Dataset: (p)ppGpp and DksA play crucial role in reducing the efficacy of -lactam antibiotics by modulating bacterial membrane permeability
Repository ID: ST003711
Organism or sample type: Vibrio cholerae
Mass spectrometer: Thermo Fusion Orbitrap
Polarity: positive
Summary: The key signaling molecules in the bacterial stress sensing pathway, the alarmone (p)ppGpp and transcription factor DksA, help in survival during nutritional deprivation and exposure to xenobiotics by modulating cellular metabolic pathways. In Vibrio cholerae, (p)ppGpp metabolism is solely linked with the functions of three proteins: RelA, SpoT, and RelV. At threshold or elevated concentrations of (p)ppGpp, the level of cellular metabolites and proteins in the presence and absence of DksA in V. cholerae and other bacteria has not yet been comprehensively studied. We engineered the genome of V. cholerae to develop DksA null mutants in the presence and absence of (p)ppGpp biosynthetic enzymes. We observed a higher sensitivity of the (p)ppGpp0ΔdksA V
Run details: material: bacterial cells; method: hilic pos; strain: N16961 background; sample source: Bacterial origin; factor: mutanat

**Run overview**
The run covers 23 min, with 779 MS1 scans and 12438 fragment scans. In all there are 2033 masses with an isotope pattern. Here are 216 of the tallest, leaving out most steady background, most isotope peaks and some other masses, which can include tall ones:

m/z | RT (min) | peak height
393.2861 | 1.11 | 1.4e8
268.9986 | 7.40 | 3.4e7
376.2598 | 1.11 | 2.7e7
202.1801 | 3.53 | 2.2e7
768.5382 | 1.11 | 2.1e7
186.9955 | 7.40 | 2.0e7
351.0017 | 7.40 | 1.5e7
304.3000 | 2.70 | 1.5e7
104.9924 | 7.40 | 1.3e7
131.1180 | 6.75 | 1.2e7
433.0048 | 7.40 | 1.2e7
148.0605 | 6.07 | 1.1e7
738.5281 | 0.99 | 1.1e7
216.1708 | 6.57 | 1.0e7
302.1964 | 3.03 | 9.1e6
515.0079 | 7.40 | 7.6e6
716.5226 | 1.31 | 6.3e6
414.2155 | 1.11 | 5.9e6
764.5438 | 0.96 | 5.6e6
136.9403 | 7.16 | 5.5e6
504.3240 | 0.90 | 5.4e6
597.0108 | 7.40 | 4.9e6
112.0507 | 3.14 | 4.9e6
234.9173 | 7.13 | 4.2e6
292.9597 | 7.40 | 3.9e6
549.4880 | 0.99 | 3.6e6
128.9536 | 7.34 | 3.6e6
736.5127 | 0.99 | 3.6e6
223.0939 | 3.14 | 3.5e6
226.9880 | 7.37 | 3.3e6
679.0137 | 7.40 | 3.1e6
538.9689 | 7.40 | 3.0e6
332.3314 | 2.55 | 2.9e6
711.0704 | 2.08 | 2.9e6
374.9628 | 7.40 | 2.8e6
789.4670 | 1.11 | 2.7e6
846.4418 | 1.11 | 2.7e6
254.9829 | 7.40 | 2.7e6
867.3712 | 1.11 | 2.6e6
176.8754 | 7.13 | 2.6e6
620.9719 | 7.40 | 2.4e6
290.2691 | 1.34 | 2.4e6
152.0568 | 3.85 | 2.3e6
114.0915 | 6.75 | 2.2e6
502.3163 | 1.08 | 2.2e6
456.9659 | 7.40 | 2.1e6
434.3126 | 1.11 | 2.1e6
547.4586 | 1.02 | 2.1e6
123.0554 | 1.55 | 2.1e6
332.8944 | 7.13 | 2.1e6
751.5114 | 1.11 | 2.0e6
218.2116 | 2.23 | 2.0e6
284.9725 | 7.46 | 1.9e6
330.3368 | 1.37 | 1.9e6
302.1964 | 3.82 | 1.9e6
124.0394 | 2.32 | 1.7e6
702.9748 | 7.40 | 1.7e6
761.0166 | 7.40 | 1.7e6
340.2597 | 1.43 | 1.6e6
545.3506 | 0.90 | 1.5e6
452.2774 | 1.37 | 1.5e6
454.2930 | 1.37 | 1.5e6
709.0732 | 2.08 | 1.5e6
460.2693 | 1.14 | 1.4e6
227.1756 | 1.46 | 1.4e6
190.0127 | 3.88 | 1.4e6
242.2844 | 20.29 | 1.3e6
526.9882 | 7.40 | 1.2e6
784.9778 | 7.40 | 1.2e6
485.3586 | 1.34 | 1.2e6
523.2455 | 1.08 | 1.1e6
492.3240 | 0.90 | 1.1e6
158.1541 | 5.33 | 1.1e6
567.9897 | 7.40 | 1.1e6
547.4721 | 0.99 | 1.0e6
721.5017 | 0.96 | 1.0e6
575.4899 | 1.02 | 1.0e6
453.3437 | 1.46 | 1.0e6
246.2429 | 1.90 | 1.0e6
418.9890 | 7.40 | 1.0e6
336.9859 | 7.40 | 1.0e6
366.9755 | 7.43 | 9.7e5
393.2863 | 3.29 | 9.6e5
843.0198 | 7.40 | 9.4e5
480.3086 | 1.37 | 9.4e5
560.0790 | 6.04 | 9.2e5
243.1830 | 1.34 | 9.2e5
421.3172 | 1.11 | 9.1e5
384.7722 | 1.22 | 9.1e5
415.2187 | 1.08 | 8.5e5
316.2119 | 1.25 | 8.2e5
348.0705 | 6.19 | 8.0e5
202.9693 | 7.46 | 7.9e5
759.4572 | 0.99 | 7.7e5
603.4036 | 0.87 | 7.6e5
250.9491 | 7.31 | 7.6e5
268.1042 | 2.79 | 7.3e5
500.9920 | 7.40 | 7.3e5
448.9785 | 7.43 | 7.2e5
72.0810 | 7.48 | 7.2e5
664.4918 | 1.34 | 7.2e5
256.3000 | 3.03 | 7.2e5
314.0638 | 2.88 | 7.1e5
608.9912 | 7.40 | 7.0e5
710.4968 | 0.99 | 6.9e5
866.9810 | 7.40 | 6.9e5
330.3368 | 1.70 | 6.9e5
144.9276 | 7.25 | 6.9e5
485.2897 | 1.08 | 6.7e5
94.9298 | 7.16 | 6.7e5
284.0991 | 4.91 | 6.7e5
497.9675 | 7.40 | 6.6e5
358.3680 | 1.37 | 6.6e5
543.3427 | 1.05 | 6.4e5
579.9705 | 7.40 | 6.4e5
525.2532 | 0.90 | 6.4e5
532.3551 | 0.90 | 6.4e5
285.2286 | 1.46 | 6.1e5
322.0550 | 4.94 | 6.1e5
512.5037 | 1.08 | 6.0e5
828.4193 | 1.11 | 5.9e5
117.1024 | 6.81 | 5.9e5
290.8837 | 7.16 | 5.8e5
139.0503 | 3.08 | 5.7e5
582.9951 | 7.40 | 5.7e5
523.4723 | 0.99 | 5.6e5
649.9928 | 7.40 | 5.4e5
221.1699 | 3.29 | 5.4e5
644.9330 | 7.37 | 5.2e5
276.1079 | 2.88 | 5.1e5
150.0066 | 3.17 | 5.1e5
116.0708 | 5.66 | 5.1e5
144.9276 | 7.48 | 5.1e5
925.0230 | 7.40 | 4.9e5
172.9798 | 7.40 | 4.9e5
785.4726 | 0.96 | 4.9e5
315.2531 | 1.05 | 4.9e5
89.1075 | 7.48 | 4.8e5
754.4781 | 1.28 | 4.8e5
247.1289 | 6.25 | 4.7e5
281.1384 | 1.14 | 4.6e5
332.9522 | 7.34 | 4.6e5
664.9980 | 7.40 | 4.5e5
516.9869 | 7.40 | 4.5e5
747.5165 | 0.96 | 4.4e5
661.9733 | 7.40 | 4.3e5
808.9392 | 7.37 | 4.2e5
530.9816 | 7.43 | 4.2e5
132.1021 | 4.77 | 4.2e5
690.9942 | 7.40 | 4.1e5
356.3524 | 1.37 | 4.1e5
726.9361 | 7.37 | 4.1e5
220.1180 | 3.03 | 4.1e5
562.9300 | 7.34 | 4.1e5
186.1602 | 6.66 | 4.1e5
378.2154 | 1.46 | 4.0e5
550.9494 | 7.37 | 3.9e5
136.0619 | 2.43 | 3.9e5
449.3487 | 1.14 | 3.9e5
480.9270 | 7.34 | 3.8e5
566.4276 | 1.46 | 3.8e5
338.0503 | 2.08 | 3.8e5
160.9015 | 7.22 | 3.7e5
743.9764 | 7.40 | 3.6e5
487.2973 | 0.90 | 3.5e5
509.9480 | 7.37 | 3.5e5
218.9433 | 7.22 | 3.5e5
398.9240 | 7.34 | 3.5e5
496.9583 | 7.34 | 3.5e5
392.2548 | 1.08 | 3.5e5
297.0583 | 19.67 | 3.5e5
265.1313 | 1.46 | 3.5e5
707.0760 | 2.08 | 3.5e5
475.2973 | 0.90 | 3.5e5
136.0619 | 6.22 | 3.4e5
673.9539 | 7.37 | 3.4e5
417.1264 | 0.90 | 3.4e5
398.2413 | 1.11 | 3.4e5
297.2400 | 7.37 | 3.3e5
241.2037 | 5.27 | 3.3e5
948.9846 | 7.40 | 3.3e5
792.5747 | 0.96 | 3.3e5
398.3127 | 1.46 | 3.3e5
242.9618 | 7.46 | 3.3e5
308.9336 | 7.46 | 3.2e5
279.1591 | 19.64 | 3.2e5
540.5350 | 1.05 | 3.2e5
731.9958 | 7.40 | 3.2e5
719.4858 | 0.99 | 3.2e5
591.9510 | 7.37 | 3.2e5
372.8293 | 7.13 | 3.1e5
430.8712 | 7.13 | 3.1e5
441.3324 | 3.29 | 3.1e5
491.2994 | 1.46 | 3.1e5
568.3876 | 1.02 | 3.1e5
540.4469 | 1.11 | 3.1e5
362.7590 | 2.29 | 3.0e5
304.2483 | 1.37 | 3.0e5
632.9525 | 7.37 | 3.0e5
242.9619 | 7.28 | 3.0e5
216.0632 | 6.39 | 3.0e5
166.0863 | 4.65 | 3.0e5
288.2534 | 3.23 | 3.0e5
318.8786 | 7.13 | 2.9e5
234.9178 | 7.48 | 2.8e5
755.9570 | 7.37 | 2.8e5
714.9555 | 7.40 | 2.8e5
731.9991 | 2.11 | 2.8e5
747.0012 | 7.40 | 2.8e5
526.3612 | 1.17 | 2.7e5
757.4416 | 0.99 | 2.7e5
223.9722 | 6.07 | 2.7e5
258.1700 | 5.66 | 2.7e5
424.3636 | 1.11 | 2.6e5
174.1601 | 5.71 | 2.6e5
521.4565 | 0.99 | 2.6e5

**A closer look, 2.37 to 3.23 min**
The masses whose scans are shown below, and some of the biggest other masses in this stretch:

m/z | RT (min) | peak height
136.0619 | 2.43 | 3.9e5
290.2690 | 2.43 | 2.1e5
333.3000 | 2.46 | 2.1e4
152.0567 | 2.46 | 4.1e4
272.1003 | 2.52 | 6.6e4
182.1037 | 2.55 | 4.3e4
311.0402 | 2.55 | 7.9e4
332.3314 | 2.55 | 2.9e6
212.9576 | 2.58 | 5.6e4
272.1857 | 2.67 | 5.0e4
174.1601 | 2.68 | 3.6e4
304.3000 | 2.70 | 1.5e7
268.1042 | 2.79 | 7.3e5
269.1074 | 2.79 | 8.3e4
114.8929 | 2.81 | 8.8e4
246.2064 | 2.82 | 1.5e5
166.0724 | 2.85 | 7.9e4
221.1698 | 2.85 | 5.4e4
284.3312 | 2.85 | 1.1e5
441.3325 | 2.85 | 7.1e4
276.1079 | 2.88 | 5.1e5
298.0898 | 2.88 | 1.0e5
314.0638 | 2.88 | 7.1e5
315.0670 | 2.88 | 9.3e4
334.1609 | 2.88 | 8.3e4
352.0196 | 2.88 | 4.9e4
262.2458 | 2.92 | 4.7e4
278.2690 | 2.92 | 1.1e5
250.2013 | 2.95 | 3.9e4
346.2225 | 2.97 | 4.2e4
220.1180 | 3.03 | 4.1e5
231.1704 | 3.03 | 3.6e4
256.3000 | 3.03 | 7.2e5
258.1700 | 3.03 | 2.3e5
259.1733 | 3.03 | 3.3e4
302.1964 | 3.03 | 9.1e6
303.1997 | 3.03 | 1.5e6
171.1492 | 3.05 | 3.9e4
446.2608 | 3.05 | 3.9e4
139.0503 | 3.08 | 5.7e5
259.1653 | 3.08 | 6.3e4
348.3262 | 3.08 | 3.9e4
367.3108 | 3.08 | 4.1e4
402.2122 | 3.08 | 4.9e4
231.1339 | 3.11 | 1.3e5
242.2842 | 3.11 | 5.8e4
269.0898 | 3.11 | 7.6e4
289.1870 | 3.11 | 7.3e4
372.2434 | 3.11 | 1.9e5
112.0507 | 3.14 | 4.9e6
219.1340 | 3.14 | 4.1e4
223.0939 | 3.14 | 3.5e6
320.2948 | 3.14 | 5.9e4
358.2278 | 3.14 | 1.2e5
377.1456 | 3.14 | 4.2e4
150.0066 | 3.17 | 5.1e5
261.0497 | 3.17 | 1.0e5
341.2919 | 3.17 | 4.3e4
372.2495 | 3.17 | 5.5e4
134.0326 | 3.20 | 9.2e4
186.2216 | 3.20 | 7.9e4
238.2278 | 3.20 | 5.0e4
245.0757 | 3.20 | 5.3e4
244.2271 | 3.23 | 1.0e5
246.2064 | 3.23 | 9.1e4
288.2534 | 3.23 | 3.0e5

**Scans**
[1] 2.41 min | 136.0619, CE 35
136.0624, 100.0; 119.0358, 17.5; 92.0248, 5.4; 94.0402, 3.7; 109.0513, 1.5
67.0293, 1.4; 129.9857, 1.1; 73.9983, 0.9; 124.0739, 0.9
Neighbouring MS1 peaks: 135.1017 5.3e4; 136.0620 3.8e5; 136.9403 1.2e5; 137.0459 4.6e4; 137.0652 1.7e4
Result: Ion formula C5H6N5+; adduct and structure open. Estimated probability 1.00. Likely class: Imidazopyrimidines.
Fragment ions:
  136.0624 = C5H6N5+ (precursor)
  119.0358 = C5H3N4+
  109.0513 = C4H5N4+
  94.0402 = C4H4N3+
  92.0248 = C4H2N3+
  67.0293 = C3H3N2+

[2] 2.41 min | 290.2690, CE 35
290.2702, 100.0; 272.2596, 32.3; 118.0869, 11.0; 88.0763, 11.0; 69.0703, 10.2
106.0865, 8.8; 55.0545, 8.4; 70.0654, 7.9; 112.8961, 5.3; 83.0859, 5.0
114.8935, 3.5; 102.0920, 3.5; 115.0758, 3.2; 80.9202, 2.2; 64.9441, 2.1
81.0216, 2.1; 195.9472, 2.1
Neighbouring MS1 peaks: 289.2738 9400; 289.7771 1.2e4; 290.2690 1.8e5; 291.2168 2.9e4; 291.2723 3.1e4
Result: Ion C16H36NO3+, likely [M+H]+ of C16H35NO3; structure open. Estimated probability 0.96. Likely class: Organonitrogen compounds.
Fragment ions:
  290.2702 = C16H36NO3+ (precursor)
  272.2596 = C16H34NO2+
  118.0869 = C5H12NO2+
  115.0758 = C6H11O2+
  106.0865 = C4H12NO2+
  102.0920 = C5H12NO+
  88.0763 = C4H10NO+
  83.0859 = C6H11+
  70.0654 = C4H8N+
  69.0703 = C5H9+
  55.0545 = C4H7+
Candidates for C16H35NO3 [M+H]+, with the chance of each:
  1-[bis(2-hydroxyethyl)amino]dodecan-2-ol, CCCCCCCCCCC(O)CN(CCO)CCO (0.14)
  something else (0.86)

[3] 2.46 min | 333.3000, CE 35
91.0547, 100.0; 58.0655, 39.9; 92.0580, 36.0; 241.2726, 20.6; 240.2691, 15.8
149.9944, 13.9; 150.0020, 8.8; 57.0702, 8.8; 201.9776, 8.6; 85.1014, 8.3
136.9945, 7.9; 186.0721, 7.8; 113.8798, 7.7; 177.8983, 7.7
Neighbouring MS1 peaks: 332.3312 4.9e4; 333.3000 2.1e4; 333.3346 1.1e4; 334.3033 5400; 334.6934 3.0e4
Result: Ion C19H41O4+, likely [M+H]+ of C19H40O4; structure open.

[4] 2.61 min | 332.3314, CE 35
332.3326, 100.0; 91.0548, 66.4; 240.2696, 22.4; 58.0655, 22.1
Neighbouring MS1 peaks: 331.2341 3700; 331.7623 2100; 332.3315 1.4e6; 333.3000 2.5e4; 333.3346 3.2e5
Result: Benzyl-dimethyl-tetradecylammonium, CCCCCCCCCCCCCC[N+](C)(C)Cc1ccccc1 or a close isomer (C23H42N, [M]+). Estimated probability 0.97. Likely class: Benzene and substituted derivatives.
Fragment ions:
  332.3326 = C23H42N+ (precursor)
  240.2696 = C16H34N+
  91.0548 = C7H7+
  58.0655 = C3H8N+

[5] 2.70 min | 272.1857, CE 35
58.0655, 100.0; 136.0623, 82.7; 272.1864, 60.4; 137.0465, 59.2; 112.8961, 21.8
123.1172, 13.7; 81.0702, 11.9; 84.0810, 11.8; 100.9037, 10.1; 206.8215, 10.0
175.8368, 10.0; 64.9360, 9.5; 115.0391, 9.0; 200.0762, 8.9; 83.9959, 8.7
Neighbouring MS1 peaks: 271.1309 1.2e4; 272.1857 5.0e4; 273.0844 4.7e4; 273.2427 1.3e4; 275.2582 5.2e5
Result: Tentative composition C14H26NO4+.

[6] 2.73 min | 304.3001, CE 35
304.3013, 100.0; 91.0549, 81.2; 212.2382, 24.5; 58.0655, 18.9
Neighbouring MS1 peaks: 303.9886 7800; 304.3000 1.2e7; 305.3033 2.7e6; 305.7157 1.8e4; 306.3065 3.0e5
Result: Benzododecinium, CCCCCCCCCCCC[N+](C)(C)Cc1ccccc1 or a close isomer (C21H38N, [M]+). Estimated probability 0.97. Likely class: Benzene and substituted derivatives.
Fragment ions:
  304.3013 = C21H38N+ (precursor)
  212.2382 = C14H30N+
  91.0549 = C7H7+
  58.0655 = C3H8N+

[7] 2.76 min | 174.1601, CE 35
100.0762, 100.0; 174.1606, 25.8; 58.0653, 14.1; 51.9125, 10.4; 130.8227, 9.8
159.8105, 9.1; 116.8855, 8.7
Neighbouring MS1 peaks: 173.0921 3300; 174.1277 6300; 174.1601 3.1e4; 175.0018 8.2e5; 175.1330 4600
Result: Tentative composition C8H20N3O+. Estimated probability 0.84. Likely class: Carboxylic acids and derivatives.
Fragment ions:
  174.1606 = C8H20N3O+ (precursor)
  100.0762 = C5H10NO+
  58.0653 = C3H8N+
Candidates for C8H19N3O [M+H]+, with the chance of each:
  N-[3-(3-aminopropylamino)propyl]acetamide, CC(=O)NCCCNCCCN (0.42)
  something else (0.58)

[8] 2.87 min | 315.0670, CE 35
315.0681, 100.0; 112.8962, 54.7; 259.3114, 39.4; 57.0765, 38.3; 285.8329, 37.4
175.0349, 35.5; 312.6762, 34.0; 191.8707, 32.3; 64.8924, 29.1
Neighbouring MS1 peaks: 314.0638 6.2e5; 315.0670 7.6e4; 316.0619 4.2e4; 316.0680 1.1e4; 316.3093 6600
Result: Reads as inorganic or metal-containing ion. Estimated probability 0.65.

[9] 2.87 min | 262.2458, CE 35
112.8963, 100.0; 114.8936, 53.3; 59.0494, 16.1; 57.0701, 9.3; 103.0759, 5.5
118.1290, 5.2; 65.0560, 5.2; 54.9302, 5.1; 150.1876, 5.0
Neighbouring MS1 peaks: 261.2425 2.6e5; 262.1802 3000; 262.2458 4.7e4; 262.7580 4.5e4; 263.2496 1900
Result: Ion formula C15H33O3+; adduct and structure open. What was isolated is the M+1 isotope of that ion. The spectrum may be mixed.

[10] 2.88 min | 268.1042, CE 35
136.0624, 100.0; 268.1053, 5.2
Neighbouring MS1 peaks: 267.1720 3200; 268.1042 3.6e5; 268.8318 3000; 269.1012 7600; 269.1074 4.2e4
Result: Ion formula C10H14N5O4+; adduct and structure open. A better scan would help confirm this. Estimated probability 0.95.
Fragment ions:
  268.1053 = C10H14N5O4+ (precursor)
  136.0624 = C5H6N5+
Candidates for C10H13N5O4 [M+H]+, with the chance of each:
  Adenosine, Nc1ncnc2c1ncn2C1OC(CO)C(O)C1O (0.31)
  2-(hydroxymethyl)-5-(2-imino-1H-purin-9-yl)oxolane-3,4-diol, N=c1nc2c(c[nH]1)ncn2C1OC(CO)C(O)C1O (0.06)
  something else (0.63)

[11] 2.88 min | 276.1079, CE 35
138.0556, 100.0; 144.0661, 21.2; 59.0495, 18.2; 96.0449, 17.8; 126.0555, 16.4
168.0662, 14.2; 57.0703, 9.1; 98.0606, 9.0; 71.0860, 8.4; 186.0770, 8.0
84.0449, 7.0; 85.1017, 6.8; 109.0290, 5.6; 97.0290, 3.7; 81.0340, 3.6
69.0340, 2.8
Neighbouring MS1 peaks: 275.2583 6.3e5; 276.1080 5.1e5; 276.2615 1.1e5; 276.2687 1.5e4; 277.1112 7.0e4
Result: Likely N-Acetylmuramic Acid, CC(=O)NC1C(O)OC(CO)C(O)C1OC(C)C(=O)O (C11H19NO8, [M+H-H2O]+). Estimated probability 0.80. Likely class: Organooxygen compounds.
Fragment ions:
  186.0770 = C8H12NO4+
  168.0662 = C8H10NO3+
  144.0661 = C6H10NO3+
  138.0556 = C7H8NO2+
  126.0555 = C6H8NO2+
  109.0290 = C6H5O2+
  98.0606 = C5H8NO+
  96.0449 = C5H6NO+
  85.1017 = C6H13+
  84.0449 = C4H6NO+
  71.0860 = C5H11+
  59.0495 = C3H7O+
  57.0703 = C4H9+
Candidates, with the chance of each:
  N-Acetylmuramic Acid, CC(=O)NC1C(O)OC(CO)C(O)C1OC(C)C(=O)O as [M+H-H2O]+ (0.87)
  CC(=O)NC1C2COC(O2)C(O)C1OC(C)C(=O)O as [M+H]+ (0.03)
  something else (0.10)

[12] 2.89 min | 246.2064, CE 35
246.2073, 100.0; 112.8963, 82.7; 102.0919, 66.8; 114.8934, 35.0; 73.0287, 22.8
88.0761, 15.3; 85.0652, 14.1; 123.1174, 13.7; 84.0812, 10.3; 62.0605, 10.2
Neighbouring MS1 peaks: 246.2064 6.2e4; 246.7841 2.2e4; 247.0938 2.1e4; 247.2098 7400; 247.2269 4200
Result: Tentative composition C13H28NO3+. Estimated probability 0.68.
Fragment ions:
  246.2073 = C13H28NO3+ (precursor)
  123.1174 = C9H15+
  102.0919 = C5H12NO+
  88.0761 = C4H10NO+
  85.0652 = C5H9O+
  84.0812 = C5H10N+
  73.0287 = C3H5O2+
  62.0605 = C2H8NO+
Candidates for C13H27NO3 [M+H]+, with the chance of each:
  CC1(C)CC(OCCO)CC(C)(C)N1CCO (0.43)
  1,3-bis(2-hydroxyethyl)-2,2,6,6-tetramethylpiperidin-4-ol, CC1(C)CC(O)C(CCO)C(C)(C)N1CCO (0.03)
  something else (0.54)

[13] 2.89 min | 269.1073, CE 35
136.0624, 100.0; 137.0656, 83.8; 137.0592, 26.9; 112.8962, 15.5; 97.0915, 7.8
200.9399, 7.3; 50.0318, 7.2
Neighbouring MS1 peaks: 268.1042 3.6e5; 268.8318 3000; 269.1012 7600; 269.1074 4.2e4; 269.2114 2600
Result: Ion formula C10H14N5O4+; adduct and structure open. What was isolated is the M+1 isotope of that ion. Estimated probability 0.95.

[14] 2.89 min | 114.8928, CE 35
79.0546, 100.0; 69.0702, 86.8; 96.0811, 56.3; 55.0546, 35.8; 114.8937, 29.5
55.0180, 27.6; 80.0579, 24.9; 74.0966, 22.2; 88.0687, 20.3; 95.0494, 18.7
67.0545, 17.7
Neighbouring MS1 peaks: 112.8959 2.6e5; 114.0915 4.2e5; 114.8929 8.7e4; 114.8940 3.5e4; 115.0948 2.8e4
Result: Not annotated.

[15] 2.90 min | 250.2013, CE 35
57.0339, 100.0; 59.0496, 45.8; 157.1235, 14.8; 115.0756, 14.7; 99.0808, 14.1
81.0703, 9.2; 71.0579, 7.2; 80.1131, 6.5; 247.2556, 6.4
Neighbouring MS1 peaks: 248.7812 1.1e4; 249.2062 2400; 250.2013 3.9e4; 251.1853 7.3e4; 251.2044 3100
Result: Ion C12H28NO4+, likely [M+NH4]+ of C12H24O4; structure open. Estimated probability 0.80. Likely class: Organooxygen compounds.
Fragment ions:
  157.1235 = C9H17O2+
  115.0756 = C6H11O2+
  99.0808 = C6H11O+
  81.0703 = C6H9+
  59.0496 = C3H7O+
  57.0339 = C3H5O+
Candidates for C12H24O4 [M+NH4]+, with the chance of each:
  C=CCOCC(C)OCC(C)OCC(C)O (0.25)
  2-[2-(2-prop-2-enoxypropoxy)propoxy]propan-1-ol, C=CCOC(C)COC(C)COC(C)CO (0.10)
  something else (0.65)

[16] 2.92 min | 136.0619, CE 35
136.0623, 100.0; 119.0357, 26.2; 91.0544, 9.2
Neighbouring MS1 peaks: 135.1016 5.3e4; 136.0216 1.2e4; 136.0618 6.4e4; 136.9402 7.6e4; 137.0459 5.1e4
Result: Ion formula C5H6N5+; adduct and structure open. Estimated probability 1.00.
Fragment ions:
  136.0623 = C5H6N5+ (precursor)
  119.0357 = C5H3N4+

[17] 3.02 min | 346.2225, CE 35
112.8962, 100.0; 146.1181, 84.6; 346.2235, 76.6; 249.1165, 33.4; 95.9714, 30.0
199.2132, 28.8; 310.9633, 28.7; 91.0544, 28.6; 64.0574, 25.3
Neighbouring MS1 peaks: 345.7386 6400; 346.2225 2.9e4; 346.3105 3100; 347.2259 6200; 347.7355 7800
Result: Tentative composition C17H32NO6+. A better scan would help confirm this.

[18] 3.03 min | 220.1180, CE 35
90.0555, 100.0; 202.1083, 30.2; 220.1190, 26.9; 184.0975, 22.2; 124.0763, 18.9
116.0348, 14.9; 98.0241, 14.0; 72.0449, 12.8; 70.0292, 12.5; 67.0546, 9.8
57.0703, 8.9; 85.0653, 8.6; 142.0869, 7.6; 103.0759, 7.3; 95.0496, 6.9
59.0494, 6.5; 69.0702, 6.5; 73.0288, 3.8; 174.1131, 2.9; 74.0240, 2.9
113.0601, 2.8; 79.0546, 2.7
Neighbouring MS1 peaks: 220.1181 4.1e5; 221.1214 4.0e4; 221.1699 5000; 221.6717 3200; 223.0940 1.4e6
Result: [M+H]+ of pantothenic acid (C9H17NO5); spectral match. CC(C)(CO)C(O)C(=O)NCCC(=O)O. Compound class: Organooxygen compounds.
Fragment ions:
  220.1190 = C9H18NO5+ (precursor)
  202.1083 = C9H16NO4+
  184.0975 = C9H14NO3+
  174.1131 = C8H16NO3+
  142.0869 = C7H12NO2+
  124.0763 = C7H10NO+
  116.0348 = C4H6NO3+ (piece *C(=O)NCCC(=O)O)
  113.0601 = C6H9O2+
  103.0759 = C5H11O2+ (piece *C(O)C(C)(C)CO)
  98.0241 = C4H4NO2+
  95.0496 = C6H7O+
  90.0555 = C3H8NO2+
  85.0653 = C5H9O+
  74.0240 = C2H4NO2+
  73.0288 = C3H5O2+
  72.0449 = C3H6NO+
  70.0292 = C3H4NO+
  69.0702 = C5H9+
  67.0546 = C5H7+
  59.0494 = C3H7O+
  57.0703 = C4H9+

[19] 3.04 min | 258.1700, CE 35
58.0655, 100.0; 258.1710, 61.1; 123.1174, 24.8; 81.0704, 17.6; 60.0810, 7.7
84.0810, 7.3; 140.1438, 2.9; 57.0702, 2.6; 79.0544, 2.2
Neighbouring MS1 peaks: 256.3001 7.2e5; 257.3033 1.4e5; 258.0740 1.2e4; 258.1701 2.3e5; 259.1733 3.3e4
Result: Ion formula C13H24NO4+; adduct and structure open. Estimated probability 1.00.
Fragment ions:
  258.1710 = C13H24NO4+ (precursor)
  123.1174 = C9H15+
  84.0810 = C5H10N+
  81.0704 = C6H9+
  60.0810 = C3H10N+
  58.0655 = C3H8N+

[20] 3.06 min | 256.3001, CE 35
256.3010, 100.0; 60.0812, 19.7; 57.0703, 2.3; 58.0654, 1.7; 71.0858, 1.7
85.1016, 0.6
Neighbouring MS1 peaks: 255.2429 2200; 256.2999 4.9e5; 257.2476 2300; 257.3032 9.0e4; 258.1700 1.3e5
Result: [M]+ of C17H38N. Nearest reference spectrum Trimethyltetradecylammonium, CCCCCCCCCCCCCC[N+](C)(C)C; the fit is partial, so an isomer is as likely. Chain, branch and double-bond positions are not determined. Compound class: Organic nitrogen compounds / Organonitrogen compounds.
Fragment ions:
  256.3010 = C17H38N+ (precursor)
  85.1016 = C6H13+
  71.0858 = C5H11+
  60.0812 = C3H10N+
  58.0654 = C3H8N+
  57.0703 = C4H9+

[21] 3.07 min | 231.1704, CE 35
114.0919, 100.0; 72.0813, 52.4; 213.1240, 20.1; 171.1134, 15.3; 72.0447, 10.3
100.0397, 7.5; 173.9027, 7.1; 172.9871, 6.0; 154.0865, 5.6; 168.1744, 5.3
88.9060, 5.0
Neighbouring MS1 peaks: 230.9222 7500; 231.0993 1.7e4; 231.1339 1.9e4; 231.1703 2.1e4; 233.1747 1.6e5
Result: Ion C11H23N2O3+, likely [M+H]+ of C11H22N2O3; structure open. Estimated probability 0.94. Likely class: Carboxylic acids and derivatives.
Fragment ions:
  171.1134 = C8H15N2O2+
  154.0865 = C8H12NO2+
  114.0919 = C6H12NO+
  100.0397 = C4H6NO2+
  72.0813 = C4H10N+
  72.0447 = C3H6NO+

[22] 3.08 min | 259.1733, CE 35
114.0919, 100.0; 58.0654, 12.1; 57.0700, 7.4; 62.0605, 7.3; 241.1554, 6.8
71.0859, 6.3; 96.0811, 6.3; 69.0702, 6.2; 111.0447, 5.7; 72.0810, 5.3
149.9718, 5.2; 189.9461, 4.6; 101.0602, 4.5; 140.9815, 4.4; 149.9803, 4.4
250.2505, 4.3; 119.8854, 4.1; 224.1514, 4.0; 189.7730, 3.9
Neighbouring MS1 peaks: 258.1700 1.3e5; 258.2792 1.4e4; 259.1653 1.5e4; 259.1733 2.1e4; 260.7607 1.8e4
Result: Ion C13H24NO4+, likely [M+H]+ of C13H23NO4; structure open. What was isolated is the M+1 isotope of that ion. Estimated probability 0.91. The spectrum may be mixed.

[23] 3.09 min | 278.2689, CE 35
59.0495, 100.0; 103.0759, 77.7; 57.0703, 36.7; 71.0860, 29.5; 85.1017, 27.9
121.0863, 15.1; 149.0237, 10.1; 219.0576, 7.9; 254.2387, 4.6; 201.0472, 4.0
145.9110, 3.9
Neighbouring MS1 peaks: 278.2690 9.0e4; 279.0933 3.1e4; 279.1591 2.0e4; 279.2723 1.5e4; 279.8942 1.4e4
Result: [M+NH4]+ of C15H32O3; a weak lead is 1-[2-(2-methoxyethoxy)ethoxy]decane, CCCCCCCCCCOCCOCCOC or something close to it. Estimated probability 0.52. Likely class: Organooxygen compounds.
Fragment ions:
  121.0863 = C5H13O3+
  103.0759 = C5H11O2+
  85.1017 = C6H13+
  71.0860 = C5H11+
  59.0495 = C3H7O+
  57.0703 = C4H9+

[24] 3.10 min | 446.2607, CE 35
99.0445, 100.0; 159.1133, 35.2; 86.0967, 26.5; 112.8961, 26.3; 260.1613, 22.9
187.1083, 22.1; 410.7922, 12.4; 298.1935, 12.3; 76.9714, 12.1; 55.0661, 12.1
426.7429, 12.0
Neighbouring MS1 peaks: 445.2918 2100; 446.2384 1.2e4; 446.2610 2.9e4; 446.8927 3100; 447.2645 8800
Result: Ion C19H36N5O7+, likely [M+H]+ of C19H35N5O7; structure open. A better scan would help confirm this. Estimated probability 0.88.
Fragment ions:
  298.1935 = C18H24N3O+
  260.1613 = C11H22N3O4+
  187.1083 = C8H15N2O3+
  159.1133 = C7H15N2O2+
  99.0445 = C5H7O2+
  86.0967 = C5H12N+

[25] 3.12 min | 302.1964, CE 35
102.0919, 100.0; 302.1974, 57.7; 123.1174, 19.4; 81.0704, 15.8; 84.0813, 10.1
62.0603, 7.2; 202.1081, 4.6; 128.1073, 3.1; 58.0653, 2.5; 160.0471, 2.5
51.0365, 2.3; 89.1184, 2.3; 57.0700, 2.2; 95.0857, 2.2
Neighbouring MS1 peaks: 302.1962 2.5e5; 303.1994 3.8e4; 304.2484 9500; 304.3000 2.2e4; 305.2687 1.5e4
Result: [M+H]+ of C15H27NO5; best candidate, uncertain: CC1(C)CC(OC(=O)CCC(=O)O)CC(C)(C)N1CCO. Estimated probability 0.64.
Fragment ions:
  302.1974 = C15H28NO5+ (precursor)
  202.1081 = C9H16NO4+
  123.1174 = C9H15+
  102.0919 = C5H12NO+
  84.0813 = C5H10N+
  81.0704 = C6H9+
  62.0603 = C2H8NO+
Candidates for C15H27NO5 [M+H]+, with the chance of each:
  CC1(C)CC(OC(=O)CCC(=O)O)CC(C)(C)N1CCO (0.64)
  CC1(C)CC(O)CC(C)(C)N1CCOC(=O)CCC(=O)O (0.05)
  CCON1C(C)(C)CC(OC(=O)CCC(=O)O)CC1(C)C (0.04)
  CC(O)N1C(C)(C)CC(OC(=O)CCC(=O)O)CC1(C)C (0.03)
  something else (0.24)

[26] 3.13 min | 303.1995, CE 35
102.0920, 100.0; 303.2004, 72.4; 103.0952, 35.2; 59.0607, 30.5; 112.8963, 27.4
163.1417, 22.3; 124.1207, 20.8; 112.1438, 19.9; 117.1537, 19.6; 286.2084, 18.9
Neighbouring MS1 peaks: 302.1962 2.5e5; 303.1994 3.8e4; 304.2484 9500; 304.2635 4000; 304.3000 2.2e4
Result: Ion formula C15H28NO5+; adduct and structure open. What was isolated is the M+1 isotope of that ion.

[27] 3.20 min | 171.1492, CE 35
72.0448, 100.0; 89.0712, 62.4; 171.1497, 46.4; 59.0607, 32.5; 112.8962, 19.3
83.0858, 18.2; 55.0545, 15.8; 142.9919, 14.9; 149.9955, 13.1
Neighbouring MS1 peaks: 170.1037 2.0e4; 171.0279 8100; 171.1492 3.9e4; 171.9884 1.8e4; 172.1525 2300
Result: [M+H]+ of C9H18N2O; best candidate, uncertain: 3-Cyclohexyl-1,1-dimethylurea, CN(C)C(=O)NC1CCCCC1. Estimated probability 0.58.
Fragment ions:
  171.1497 = C9H19N2O+ (precursor)
  89.0712 = C3H9N2O+
  83.0858 = C6H11+
  72.0448 = C3H6NO+
  59.0607 = C2H7N2+
  55.0545 = C4H7+
Candidates for C9H18N2O [M+H]+, with the chance of each:
  3-Cyclohexyl-1,1-dimethylurea, CN(C)C(=O)NC1CCCCC1 (0.58)
  N,N,4,4,6-pentamethyl-5,6-dihydro-1,3-oxazin-2-amine, CC1CC(C)(C)N=C(N(C)C)O1 (0.05)
  something else (0.37)

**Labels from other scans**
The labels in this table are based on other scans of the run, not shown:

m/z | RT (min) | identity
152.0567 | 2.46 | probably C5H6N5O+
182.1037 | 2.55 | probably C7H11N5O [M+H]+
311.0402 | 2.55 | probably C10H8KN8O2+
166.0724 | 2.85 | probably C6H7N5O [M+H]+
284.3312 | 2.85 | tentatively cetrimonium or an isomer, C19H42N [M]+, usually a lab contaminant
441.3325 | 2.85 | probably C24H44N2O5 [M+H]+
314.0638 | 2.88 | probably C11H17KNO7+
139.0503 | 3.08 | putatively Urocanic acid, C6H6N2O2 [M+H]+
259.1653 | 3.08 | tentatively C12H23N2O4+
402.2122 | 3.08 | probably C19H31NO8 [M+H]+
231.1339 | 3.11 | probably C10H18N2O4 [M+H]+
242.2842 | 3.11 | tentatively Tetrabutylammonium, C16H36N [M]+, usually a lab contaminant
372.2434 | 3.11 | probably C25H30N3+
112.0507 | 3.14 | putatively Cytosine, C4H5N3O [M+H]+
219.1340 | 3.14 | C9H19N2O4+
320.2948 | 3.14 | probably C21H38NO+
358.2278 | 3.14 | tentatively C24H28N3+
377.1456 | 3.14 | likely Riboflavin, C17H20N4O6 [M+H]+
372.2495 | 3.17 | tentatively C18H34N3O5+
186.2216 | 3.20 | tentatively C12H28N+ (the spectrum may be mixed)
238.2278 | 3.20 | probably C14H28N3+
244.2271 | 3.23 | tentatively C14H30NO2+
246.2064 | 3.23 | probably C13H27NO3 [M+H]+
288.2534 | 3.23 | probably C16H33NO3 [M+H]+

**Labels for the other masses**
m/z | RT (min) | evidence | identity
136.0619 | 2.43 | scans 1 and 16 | C5H6N5+
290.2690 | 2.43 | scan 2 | probably C16H35NO3 [M+H]+
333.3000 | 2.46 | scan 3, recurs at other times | probably C19H40O4 [M+H]+ (perhaps background, or a peak's tail)
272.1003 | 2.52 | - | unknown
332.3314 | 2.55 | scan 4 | Benzyl-dimethyl-tetradecylammonium or an isomer, C23H42N [M]+, usually a lab contaminant
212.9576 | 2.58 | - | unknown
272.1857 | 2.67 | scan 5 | tentatively C14H26NO4+
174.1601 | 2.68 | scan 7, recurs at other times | tentatively C8H20N3O+ (perhaps background, or a peak's tail)
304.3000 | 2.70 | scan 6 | Benzododecinium or an isomer, C21H38N [M]+, usually a lab contaminant
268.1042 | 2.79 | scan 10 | probably C10H14N5O4+
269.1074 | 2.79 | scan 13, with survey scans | probably an isotope peak of 268.1042
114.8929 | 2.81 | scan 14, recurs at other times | unknown (perhaps background, or a peak's tail)
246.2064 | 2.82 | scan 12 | tentatively C13H28NO3+
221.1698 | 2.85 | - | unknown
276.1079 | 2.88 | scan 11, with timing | likely N-Acetylmuramic Acid, C11H19NO8 [M+H-H2O]+, though it may just be [M+H]+ of the molecule that gives 314.0638 (C11H17NO7)
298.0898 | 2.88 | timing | probably [M+Na]+ of the molecule that gives 314.0638 (C11H17NO7)
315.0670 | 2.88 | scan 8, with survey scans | probably an isotope peak of 314.0638
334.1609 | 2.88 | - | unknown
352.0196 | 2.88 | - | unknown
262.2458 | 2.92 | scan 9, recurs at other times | perhaps an isotope peak of C15H33O3+ (perhaps background, or a peak's tail)
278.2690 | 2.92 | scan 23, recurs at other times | tentatively 1-[2-(2-methoxyethoxy)ethoxy]decane or an isomer, C15H32O3 [M+NH4]+, usually a lab contaminant (perhaps background, or a peak's tail)
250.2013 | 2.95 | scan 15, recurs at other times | probably C12H24O4 [M+NH4]+ (perhaps background, or a peak's tail)
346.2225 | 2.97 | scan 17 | tentatively C17H32NO6+
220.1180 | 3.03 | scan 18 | putatively pantothenic acid, C9H17NO5 [M+H]+
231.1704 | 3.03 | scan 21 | probably C11H22N2O3 [M+H]+
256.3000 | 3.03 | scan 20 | tentatively Trimethyltetradecylammonium or an isomer, C17H38N [M]+, usually a lab contaminant
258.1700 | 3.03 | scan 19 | C13H24NO4+
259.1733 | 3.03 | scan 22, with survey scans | probably an isotope peak of 258.1700
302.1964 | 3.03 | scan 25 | tentatively CC1(C)CC(OC(=O)CCC(=O)O)CC(C)(C)N1CCO, C15H27NO5 [M+H]+, usually a lab contaminant
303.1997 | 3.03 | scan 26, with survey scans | probably an isotope peak of 302.1964
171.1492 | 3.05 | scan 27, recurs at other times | tentatively 3-Cyclohexyl-1,1-dimethylurea, C9H18N2O [M+H]+ (perhaps background, or a peak's tail)
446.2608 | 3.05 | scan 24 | probably C19H35N5O7 [M+H]+
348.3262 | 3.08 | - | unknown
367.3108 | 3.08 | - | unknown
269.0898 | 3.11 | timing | probably [M+K]+ of the molecule that gives 231.1339 (C10H18N2O4)
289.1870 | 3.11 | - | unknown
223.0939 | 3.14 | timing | probably [2M+H]+ of the molecule that gives 112.0507 (putatively Cytosine)
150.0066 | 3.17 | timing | probably [M+K]+ of the molecule that gives 112.0507 (putatively Cytosine)
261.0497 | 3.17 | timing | probably [2M+K]+ of the molecule that gives 112.0507 (putatively Cytosine)
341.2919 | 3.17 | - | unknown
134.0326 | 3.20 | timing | probably [M+Na]+ of the molecule that gives 112.0507 (putatively Cytosine)
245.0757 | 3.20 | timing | probably [2M+Na]+ of the molecule that gives 112.0507 (putatively Cytosine)

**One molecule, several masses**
- At 2.88 min, 2 masses probably come from one molecule, C11H17NO7: 314.0638 [M+K]+ and 298.0898 [M+Na]+.
- At 3.11 min, 2 masses probably come from one molecule, C10H18N2O4: 231.1339 [M+H]+ and 269.0898 [M+K]+.
- At 3.14 min, 6 masses probably come from one molecule, putatively Cytosine (C4H5N3O): 112.0507 [M+H]+, 134.0326 [M+Na]+, 150.0066 [M+K]+, 223.0939 [2M+H]+, 245.0757 [2M+Na]+ and 261.0497 [2M+K]+.